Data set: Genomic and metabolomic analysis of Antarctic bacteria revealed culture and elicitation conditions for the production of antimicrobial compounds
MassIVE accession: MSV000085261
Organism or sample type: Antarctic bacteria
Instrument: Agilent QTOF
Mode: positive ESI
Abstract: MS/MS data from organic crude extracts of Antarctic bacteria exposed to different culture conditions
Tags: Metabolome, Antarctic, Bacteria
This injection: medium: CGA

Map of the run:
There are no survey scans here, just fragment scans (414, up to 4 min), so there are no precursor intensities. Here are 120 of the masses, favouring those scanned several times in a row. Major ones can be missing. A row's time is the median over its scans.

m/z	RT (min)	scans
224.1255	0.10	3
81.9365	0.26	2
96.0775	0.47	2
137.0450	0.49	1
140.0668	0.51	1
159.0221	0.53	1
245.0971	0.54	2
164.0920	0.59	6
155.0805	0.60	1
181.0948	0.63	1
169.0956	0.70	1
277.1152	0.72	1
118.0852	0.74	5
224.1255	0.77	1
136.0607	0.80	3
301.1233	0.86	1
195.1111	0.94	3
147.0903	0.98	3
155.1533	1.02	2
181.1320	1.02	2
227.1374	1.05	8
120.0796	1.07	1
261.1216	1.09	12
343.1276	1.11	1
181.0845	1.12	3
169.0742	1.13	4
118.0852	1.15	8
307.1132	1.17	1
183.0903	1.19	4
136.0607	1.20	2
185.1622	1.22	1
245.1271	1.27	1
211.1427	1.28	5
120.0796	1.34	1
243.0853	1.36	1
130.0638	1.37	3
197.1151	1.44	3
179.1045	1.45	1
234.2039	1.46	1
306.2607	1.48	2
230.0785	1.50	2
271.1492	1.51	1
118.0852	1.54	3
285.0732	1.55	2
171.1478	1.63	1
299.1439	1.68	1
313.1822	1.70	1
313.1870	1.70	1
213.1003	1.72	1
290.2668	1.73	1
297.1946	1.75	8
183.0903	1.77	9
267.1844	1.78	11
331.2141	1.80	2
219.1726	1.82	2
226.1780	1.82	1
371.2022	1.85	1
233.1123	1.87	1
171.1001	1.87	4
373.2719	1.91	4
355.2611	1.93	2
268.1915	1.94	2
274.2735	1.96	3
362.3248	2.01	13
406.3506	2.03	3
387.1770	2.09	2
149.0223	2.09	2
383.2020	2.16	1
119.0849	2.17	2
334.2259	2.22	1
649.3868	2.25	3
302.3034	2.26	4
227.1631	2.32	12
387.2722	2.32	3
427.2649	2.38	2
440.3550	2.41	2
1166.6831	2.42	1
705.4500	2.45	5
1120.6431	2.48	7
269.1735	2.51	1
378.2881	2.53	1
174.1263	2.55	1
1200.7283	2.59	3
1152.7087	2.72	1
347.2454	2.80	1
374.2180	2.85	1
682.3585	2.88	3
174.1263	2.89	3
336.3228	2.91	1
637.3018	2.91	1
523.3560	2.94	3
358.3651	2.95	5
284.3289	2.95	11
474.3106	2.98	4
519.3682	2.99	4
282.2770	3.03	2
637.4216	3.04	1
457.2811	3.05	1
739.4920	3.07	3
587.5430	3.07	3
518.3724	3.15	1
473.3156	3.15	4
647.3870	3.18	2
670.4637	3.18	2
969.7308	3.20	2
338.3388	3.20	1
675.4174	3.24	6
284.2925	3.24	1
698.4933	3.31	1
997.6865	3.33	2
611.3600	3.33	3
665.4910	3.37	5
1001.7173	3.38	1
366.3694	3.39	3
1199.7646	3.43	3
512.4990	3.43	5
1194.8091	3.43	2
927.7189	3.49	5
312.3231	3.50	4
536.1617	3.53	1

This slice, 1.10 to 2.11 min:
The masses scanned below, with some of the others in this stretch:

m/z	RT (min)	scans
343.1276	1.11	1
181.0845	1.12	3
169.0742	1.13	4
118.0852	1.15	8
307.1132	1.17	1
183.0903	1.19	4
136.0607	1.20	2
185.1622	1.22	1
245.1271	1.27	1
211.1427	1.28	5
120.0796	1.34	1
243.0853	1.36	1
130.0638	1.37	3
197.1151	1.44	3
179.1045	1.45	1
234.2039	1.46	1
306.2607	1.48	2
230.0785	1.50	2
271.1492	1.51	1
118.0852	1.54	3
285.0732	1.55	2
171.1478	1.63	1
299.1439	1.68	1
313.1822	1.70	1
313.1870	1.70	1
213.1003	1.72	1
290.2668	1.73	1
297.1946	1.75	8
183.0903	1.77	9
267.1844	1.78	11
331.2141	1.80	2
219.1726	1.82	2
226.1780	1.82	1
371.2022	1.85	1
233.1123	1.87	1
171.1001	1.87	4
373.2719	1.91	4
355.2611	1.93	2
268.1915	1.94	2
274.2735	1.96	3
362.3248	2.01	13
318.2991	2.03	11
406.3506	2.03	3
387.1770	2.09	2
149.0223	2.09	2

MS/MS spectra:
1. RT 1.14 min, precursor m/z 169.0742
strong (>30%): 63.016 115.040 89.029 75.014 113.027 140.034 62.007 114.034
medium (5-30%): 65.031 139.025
Ion formula C11H9N2+; adduct and structure open. This scan alone may not settle the call. Much of the strong signal is not assigned to this ion.

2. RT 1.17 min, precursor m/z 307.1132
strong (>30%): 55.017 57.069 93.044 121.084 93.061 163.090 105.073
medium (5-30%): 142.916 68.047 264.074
Candidate ion formulas, none certain: C12H23N2O3S2+ 0.19. Small ions: 121.084 C5H13O3+, 57.069 C4H9+, 55.017 C3H3O+.

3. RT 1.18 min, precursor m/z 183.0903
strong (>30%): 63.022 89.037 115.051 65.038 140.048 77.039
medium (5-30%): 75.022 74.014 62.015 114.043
Tentatively Harman, Cc1nccc2c1[nH]c1ccccc12 (C12H10N2, [M+H]+).
Assigned peaks: 140.048: C10H6N+ loss of C2H5N; 89.037: C7H5+ loss of C5H6N2; 77.039: C6H5+; 65.038: C5H5+; 63.022: C5H3+
Structure candidates for C12H10N2 [M+H]+, most likely first: 0.53 Harman, Cc1nccc2c1[nH]c1ccccc12; 0.03 Marinoquinoline A, Cc1nc2ccccc2c2cc[nH]c12; 0.44 other

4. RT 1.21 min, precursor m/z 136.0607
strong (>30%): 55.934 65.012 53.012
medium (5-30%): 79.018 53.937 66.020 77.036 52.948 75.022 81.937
Ion formula C5H6N5+; adduct and structure open. This scan alone may not settle the call.

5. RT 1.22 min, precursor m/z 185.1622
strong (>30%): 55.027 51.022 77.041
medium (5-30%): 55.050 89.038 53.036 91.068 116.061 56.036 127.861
Ion formula probably C10H21N2O+. This scan alone may not settle the call. Much of the strong signal is not assigned to this ion.

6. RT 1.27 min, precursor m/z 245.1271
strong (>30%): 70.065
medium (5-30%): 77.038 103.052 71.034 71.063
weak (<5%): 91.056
Ion C14H17N2O2+, likely [M+H]+ of C14H16N2O2; structure open. This scan alone may not settle the call.
Assigned peaks: 77.038: C6H5+; 70.065: C4H8N+

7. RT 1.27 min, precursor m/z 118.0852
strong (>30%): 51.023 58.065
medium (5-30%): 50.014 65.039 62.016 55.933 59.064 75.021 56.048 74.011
Ion formula probably C5H12NO2+. Likely class: Carboxylic acids and derivatives.
Assigned peaks: 65.039: C5H5+ loss of 2 H2O + NH3; 58.065: C3H8N+ loss of C2H4O2; 56.048: C3H6N+ loss of C2H6O2; 51.023: C4H3+

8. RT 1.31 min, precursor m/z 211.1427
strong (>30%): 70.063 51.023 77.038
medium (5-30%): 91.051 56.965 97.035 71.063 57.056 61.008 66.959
Ion C11H19N2O2+, likely [M+H]+ of C11H18N2O2; structure open. This scan alone may not settle the call.
Assigned peaks: 91.051: C2H7N2O2+; 77.038: C6H5+; 70.063: C4H8N+; 51.023: C4H3+

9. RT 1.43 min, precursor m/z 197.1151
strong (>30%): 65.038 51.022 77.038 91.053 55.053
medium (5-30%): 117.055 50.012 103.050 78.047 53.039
Ion C11H17O3+, likely [M+H]+ of C11H16O3; structure open.
Assigned peaks: 117.055: C5H9O3+ loss of C6H8; 91.053: C7H7+; 77.038: C6H5+; 65.038: C5H5+; 55.053: C4H7+; 53.039: C4H5+; 51.022: C4H3+

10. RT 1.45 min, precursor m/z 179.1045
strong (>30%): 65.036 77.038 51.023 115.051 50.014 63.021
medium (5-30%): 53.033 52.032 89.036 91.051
Ion C11H15O2+, likely [M+H]+ of C11H14O2; structure open. This scan alone may not settle the call.
Assigned peaks: 77.038: C6H5+; 63.021: C5H3+; 51.023: C4H3+

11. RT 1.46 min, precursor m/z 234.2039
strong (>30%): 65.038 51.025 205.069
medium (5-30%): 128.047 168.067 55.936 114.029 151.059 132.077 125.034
Ion formula probably C12H28NO3+. This scan alone may not settle the call. Much of the strong signal is not assigned to this ion.

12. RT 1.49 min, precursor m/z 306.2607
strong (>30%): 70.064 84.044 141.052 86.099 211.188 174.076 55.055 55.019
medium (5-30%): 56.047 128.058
Ion formula probably C16H36NO4+. This scan alone may not settle the call. Much of the strong signal is not assigned to this ion.

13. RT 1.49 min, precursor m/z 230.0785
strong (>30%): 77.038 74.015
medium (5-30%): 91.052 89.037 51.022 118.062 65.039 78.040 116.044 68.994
Ion formula probably C13H12NO3+.
Assigned peaks: 89.037: C7H5+; 77.038: C6H5+; 65.039: C5H5+; 51.022: C4H3+

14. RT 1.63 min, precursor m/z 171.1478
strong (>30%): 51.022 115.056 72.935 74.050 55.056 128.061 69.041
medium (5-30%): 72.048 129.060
Ion formula C9H19N2O+; adduct and structure open. This scan alone may not settle the call. Much of the strong signal is not assigned to this ion.

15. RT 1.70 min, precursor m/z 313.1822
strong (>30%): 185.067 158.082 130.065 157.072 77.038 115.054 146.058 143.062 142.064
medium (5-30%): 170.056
Small ions: 115.054 C9H7+, 77.038 C6H5+.

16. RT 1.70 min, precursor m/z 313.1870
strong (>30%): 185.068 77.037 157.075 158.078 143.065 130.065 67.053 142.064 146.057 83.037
Ion formula probably C19H25N2O2+. This scan alone may not settle the call. Much of the strong signal is not assigned to this ion.

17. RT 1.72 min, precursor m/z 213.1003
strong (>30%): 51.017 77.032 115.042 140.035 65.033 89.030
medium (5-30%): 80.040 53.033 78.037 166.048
Ion formula probably C13H13N2O+. This scan alone may not settle the call. Much of the strong signal is not assigned to this ion.

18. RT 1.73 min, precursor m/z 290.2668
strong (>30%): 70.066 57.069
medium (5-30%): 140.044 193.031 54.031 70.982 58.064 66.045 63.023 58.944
Ion formula probably C16H36NO3+.
Assigned peaks: 70.066: C4H8N+; 63.023: C5H3+; 58.064: C3H8N+; 57.069: C4H9+
Structure candidates for C16H32O3 [M+NH4]+, most likely first: 0.16 16-hydroxypalmitic acid, O=C(O)CCCCCCCCCCCCCCCO; 0.84 other

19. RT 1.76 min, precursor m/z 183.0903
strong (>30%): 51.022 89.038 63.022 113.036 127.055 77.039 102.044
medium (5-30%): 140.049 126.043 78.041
Ion C12H11N2+, likely [M+H]+ of C12H10N2; structure open.
Assigned peaks: 140.049: C10H6N+ loss of C2H5N; 127.055: C10H7+ loss of C2H4N2; 89.038: C7H5+ loss of C5H6N2; 77.039: C6H5+; 63.022: C5H3+; 51.022: C4H3+
Structure candidates for C12H10N2 [M+H]+, most likely first: 0.07 5,10-dihydrophenazine, c1ccc2c(c1)Nc1ccccc1N2; 0.05 9H-carbazol-3-amine, Nc1ccc2[nH]c3ccccc3c2c1; 0.88 other

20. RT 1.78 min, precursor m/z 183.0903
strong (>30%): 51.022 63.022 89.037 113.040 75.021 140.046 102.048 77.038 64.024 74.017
Ion C12H11N2+, likely [M+H]+ of C12H10N2; structure open.
Assigned peaks: 113.040: C9H5+ loss of C3H6N2; 89.037: C7H5+ loss of C5H6N2; 77.038: C6H5+; 63.022: C5H3+; 51.022: C4H3+
Structure candidates for C12H10N2 [M+H]+, most likely first: 0.20 5,10-dihydrophenazine, c1ccc2c(c1)Nc1ccccc1N2; 0.05 9H-carbazol-3-amine, Nc1ccc2[nH]c3ccccc3c2c1; 0.75 other

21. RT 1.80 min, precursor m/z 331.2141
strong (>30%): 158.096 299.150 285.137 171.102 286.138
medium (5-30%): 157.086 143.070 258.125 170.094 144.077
Ion formula probably C23H27N2+. This scan alone may not settle the call. Much of the strong signal is not assigned to this ion.

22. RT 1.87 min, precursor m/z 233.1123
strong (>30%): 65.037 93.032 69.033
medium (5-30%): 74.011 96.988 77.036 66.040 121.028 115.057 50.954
Ion formula probably C13H17N2S+. This scan alone may not settle the call. Much of the strong signal is not assigned to this ion.

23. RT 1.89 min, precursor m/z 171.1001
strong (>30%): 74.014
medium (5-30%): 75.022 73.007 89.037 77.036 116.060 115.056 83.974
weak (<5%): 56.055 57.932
Candidate ion formulas, none certain: C9H15O3+ 0.46.

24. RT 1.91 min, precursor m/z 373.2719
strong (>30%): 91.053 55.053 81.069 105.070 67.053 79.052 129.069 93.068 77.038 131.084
Ion C24H37O3+, likely [M+H]+ of C24H36O3; structure open.
Assigned peaks: 131.084: C10H11+; 129.069: C10H9+; 105.070: C8H9+; 93.068: C7H9+; 91.053: C7H7+; 81.069: C6H9+; 79.052: C6H7+; 77.038: C6H5+; 67.053: C5H7+; 55.053: C4H7+

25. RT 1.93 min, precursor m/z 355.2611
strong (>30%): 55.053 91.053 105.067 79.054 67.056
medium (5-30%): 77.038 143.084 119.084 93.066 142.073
Comes out with scan 24, and together they fit one molecule, C24H36O3, as [M+H]+ there and [M+H-H2O]+ here. The ion is then C24H35O2+.
Assigned peaks: 143.084: C11H11+; 119.084: C9H11+; 91.053: C7H7+; 79.054: C6H7+; 77.038: C6H5+; 55.053: C4H7+

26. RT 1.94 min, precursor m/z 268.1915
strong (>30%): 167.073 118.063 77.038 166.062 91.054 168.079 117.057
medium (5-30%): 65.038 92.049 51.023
Small ions: 91.054 C7H7+.

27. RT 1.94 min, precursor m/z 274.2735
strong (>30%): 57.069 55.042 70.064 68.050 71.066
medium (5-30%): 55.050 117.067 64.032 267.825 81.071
Likely Lauryldiethanolamine, CCCCCCCCCCCCN(CCO)CCO or a close isomer (C16H35NO2, [M+H]+). Likely class: Organonitrogen compounds.
Assigned peaks: 81.071: C6H9+; 70.064: C4H8N+; 68.050: C4H6N+; 57.069: C4H9+

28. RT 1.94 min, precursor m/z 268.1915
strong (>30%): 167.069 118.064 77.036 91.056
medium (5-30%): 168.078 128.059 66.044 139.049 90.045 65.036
Unknown.

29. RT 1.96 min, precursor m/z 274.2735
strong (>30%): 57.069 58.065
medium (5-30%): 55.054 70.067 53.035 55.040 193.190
Likely Lauryldiethanolamine, CCCCCCCCCCCCN(CCO)CCO or a close isomer (C16H35NO2, [M+H]+). Likely class: Organonitrogen compounds.
Assigned peaks: 58.065: C3H8N+; 57.069: C4H9+; 55.054: C4H7+

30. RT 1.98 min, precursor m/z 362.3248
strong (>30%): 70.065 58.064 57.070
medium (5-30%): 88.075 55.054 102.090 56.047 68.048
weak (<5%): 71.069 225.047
Ion C20H44NO4+, likely [M+H]+ of C20H43NO4; structure open. Likely class: Organonitrogen compounds.
Assigned peaks: 102.090: C5H12NO+; 88.075: C4H10NO+; 70.065: C4H8N+; 68.048: C4H6N+; 58.064: C3H8N+; 57.070: C4H9+; 55.054: C4H7+
Structure candidates for C20H43NO4 [M+H]+, most likely first: 0.22 CCCCCCCCCCCCN(CCOCCO)CCOCCO; 0.05 CCCCCCCCCCCCOCCOCCN(CCO)CCO (in silico); 0.73 other

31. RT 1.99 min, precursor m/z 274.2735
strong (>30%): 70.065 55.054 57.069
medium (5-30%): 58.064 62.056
Ion C16H36NO2+, likely [M+H]+ of C16H35NO2; structure open. Likely class: Organonitrogen compounds.
Assigned peaks: 70.065: C4H8N+; 58.064: C3H8N+; 57.069: C4H9+; 55.054: C4H7+
Structure candidates for C16H35NO2 [M+H]+, most likely first: 0.39 Lauryldiethanolamine, CCCCCCCCCCCCN(CCO)CCO; 0.61 other

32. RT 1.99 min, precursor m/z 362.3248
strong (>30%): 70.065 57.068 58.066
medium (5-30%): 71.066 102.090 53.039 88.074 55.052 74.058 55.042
Ion C20H44NO4+, likely [M+H]+ of C20H43NO4; structure open. Likely class: Organonitrogen compounds.
Assigned peaks: 102.090: C5H12NO+; 88.074: C4H10NO+; 70.065: C4H8N+; 58.066: C3H8N+; 57.068: C4H9+; 53.039: C4H5+
Structure candidates for C20H43NO4 [M+H]+, most likely first: 0.22 CCCCCCCCCCCCN(CCOCCO)CCOCCO; 0.05 CCCCCCCCCCCCOCCOCCN(CCO)CCO (in silico); 0.73 other

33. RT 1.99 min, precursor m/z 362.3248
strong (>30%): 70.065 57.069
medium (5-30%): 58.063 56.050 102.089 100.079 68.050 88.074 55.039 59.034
Ion C20H44NO4+, likely [M+H]+ of C20H43NO4; structure open.
Assigned peaks: 88.074: C4H10NO+; 70.065: C4H8N+; 68.050: C4H6N+; 58.063: C3H8N+; 57.069: C4H9+; 56.050: C3H6N+
Structure candidates for C20H43NO4 [M+H]+, most likely first: 0.22 CCCCCCCCCCCCN(CCOCCO)CCOCCO; 0.05 CCCCCCCCCCCCOCCOCCN(CCO)CCO (in silico); 0.73 other

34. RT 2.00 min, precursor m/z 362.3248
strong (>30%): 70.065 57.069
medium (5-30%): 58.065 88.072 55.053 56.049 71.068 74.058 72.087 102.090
Ion C20H44NO4+, likely [M+H]+ of C20H43NO4; structure open.
Assigned peaks: 102.090: C5H12NO+; 74.058: C3H8NO+; 70.065: C4H8N+; 58.065: C3H8N+; 57.069: C4H9+; 56.049: C3H6N+; 55.053: C4H7+
Structure candidates for C20H43NO4 [M+H]+, most likely first: 0.22 CCCCCCCCCCCCN(CCOCCO)CCOCCO; 0.05 CCCCCCCCCCCCOCCOCCN(CCO)CCO (in silico); 0.73 other

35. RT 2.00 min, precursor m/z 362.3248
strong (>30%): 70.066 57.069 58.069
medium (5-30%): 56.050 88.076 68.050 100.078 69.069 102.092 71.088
Ion C20H44NO4+, likely [M+H]+ of C20H43NO4; structure open.
Assigned peaks: 102.092: C5H12NO+; 88.076: C4H10NO+; 70.066: C4H8N+; 69.069: C5H9+; 68.050: C4H6N+; 57.069: C4H9+; 56.050: C3H6N+
Structure candidates for C20H43NO4 [M+H]+, most likely first: 0.22 CCCCCCCCCCCCN(CCOCCO)CCOCCO; 0.05 CCCCCCCCCCCCOCCOCCN(CCO)CCO (in silico); 0.73 other

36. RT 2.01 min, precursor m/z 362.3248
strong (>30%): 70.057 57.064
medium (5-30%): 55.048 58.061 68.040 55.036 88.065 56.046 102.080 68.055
Ion formula probably C20H44NO4+. This scan alone may not settle the call. Much of the strong signal is not assigned to this ion.

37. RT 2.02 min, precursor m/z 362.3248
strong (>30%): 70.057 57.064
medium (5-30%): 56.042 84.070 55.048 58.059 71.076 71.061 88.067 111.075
Ion formula probably C20H44NO4+. This scan alone may not settle the call. Much of the strong signal is not assigned to this ion.

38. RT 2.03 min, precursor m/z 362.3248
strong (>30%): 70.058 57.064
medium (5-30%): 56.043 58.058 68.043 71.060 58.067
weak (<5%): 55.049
Ion formula probably C20H44NO4+. This scan alone may not settle the call. Much of the strong signal is not assigned to this ion.

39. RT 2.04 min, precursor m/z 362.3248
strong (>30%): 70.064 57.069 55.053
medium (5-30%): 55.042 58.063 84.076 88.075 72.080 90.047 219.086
Ion C20H44NO4+, likely [M+H]+ of C20H43NO4; structure open.
Assigned peaks: 88.075: C4H10NO+; 72.080: C4H10N+; 70.064: C4H8N+; 58.063: C3H8N+; 57.069: C4H9+; 55.053: C4H7+
Structure candidates for C20H43NO4 [M+H]+, most likely first: 0.22 CCCCCCCCCCCCN(CCOCCO)CCOCCO; 0.05 CCCCCCCCCCCCOCCOCCN(CCO)CCO (in silico); 0.73 other

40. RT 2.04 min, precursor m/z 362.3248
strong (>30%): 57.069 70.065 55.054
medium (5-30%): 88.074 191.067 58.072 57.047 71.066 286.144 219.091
Ion formula probably C20H44NO4+.
Assigned peaks: 88.074: C4H10NO+; 70.065: C4H8N+; 57.069: C4H9+; 55.054: C4H7+
Structure candidates for C20H43NO4 [M+H]+, most likely first: 0.12 CCCCCCCCCCCCN(CCOCCO)CCOCCO; 0.05 CCCCOCCOCCN(CCOCCCC)CCOCCCC; 0.83 other

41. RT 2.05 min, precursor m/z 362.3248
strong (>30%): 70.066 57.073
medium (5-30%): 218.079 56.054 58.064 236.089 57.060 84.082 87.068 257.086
Ion formula probably C20H44NO4+. Much of the strong signal is not assigned to this ion.

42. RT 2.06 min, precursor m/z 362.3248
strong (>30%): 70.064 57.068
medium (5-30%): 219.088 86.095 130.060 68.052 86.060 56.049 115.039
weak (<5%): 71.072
Ion formula probably C20H44NO4+. This scan alone may not settle the call.
Assigned peaks: 115.039: C5H7O3+; 86.095: C5H12N+; 86.060: C4H8NO+; 70.064: C4H8N+; 56.049: C3H6N+

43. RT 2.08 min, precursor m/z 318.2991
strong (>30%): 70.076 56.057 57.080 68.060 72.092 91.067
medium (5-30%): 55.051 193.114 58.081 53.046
Ion formula probably C18H40NO3+. Much of the strong signal is not assigned to this ion.

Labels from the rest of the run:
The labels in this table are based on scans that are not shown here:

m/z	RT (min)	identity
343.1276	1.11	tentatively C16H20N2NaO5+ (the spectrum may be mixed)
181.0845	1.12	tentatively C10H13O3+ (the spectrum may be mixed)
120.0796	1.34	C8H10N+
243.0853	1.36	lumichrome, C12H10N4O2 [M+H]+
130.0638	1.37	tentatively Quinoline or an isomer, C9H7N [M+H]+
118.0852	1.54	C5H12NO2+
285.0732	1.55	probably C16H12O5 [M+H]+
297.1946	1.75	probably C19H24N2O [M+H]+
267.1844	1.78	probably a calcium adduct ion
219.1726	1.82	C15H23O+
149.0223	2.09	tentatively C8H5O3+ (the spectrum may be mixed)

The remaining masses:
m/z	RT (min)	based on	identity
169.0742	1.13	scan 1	probably C11H9N2+ (the spectrum may be mixed)
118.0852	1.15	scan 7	tentatively C5H12NO2+
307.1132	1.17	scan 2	no label
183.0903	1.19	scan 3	tentatively Harman, C12H10N2 [M+H]+
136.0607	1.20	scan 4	probably C5H6N5+
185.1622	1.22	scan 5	tentatively C10H21N2O+ (the spectrum may be mixed)
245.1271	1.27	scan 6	probably C14H16N2O2 [M+H]+
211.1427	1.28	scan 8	probably C11H18N2O2 [M+H]+
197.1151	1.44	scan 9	probably C11H16O3 [M+H]+
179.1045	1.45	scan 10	probably C11H14O2 [M+H]+
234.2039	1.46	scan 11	tentatively C12H28NO3+ (the spectrum may be mixed)
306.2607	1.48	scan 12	tentatively C16H36NO4+ (the spectrum may be mixed)
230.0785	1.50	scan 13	tentatively C13H12NO3+
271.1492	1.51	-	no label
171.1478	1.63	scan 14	probably C9H19N2O+ (the spectrum may be mixed)
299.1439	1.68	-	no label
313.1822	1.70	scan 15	no label
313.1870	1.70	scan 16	tentatively C19H25N2O2+ (the spectrum may be mixed)
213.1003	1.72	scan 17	tentatively C13H13N2O+ (the spectrum may be mixed)
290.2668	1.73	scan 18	tentatively C16H36NO3+
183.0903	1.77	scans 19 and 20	probably C12H10N2 [M+H]+
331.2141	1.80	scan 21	tentatively C23H27N2+ (the spectrum may be mixed)
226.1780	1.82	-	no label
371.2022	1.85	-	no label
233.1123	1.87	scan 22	tentatively C13H17N2S+ (the spectrum may be mixed)
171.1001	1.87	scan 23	no label
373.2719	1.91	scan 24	probably C24H36O3 [M+H]+
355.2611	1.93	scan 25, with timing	probably [M+H-H2O]+ of the molecule that gives 373.2719 (C24H36O3)
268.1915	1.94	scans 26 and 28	no label
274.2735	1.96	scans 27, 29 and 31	likely Lauryldiethanolamine or an isomer, C16H35NO2 [M+H]+, usually a lab contaminant
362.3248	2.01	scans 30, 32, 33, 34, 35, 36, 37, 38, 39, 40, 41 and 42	probably C20H43NO4 [M+H]+
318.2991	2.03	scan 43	tentatively C18H40NO3+ (the spectrum may be mixed)
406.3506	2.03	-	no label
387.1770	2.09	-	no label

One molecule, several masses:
- At 1.91 min, 2 masses probably come from one molecule, C24H36O3: 373.2719 [M+H]+ and 355.2611 [M+H-H2O]+.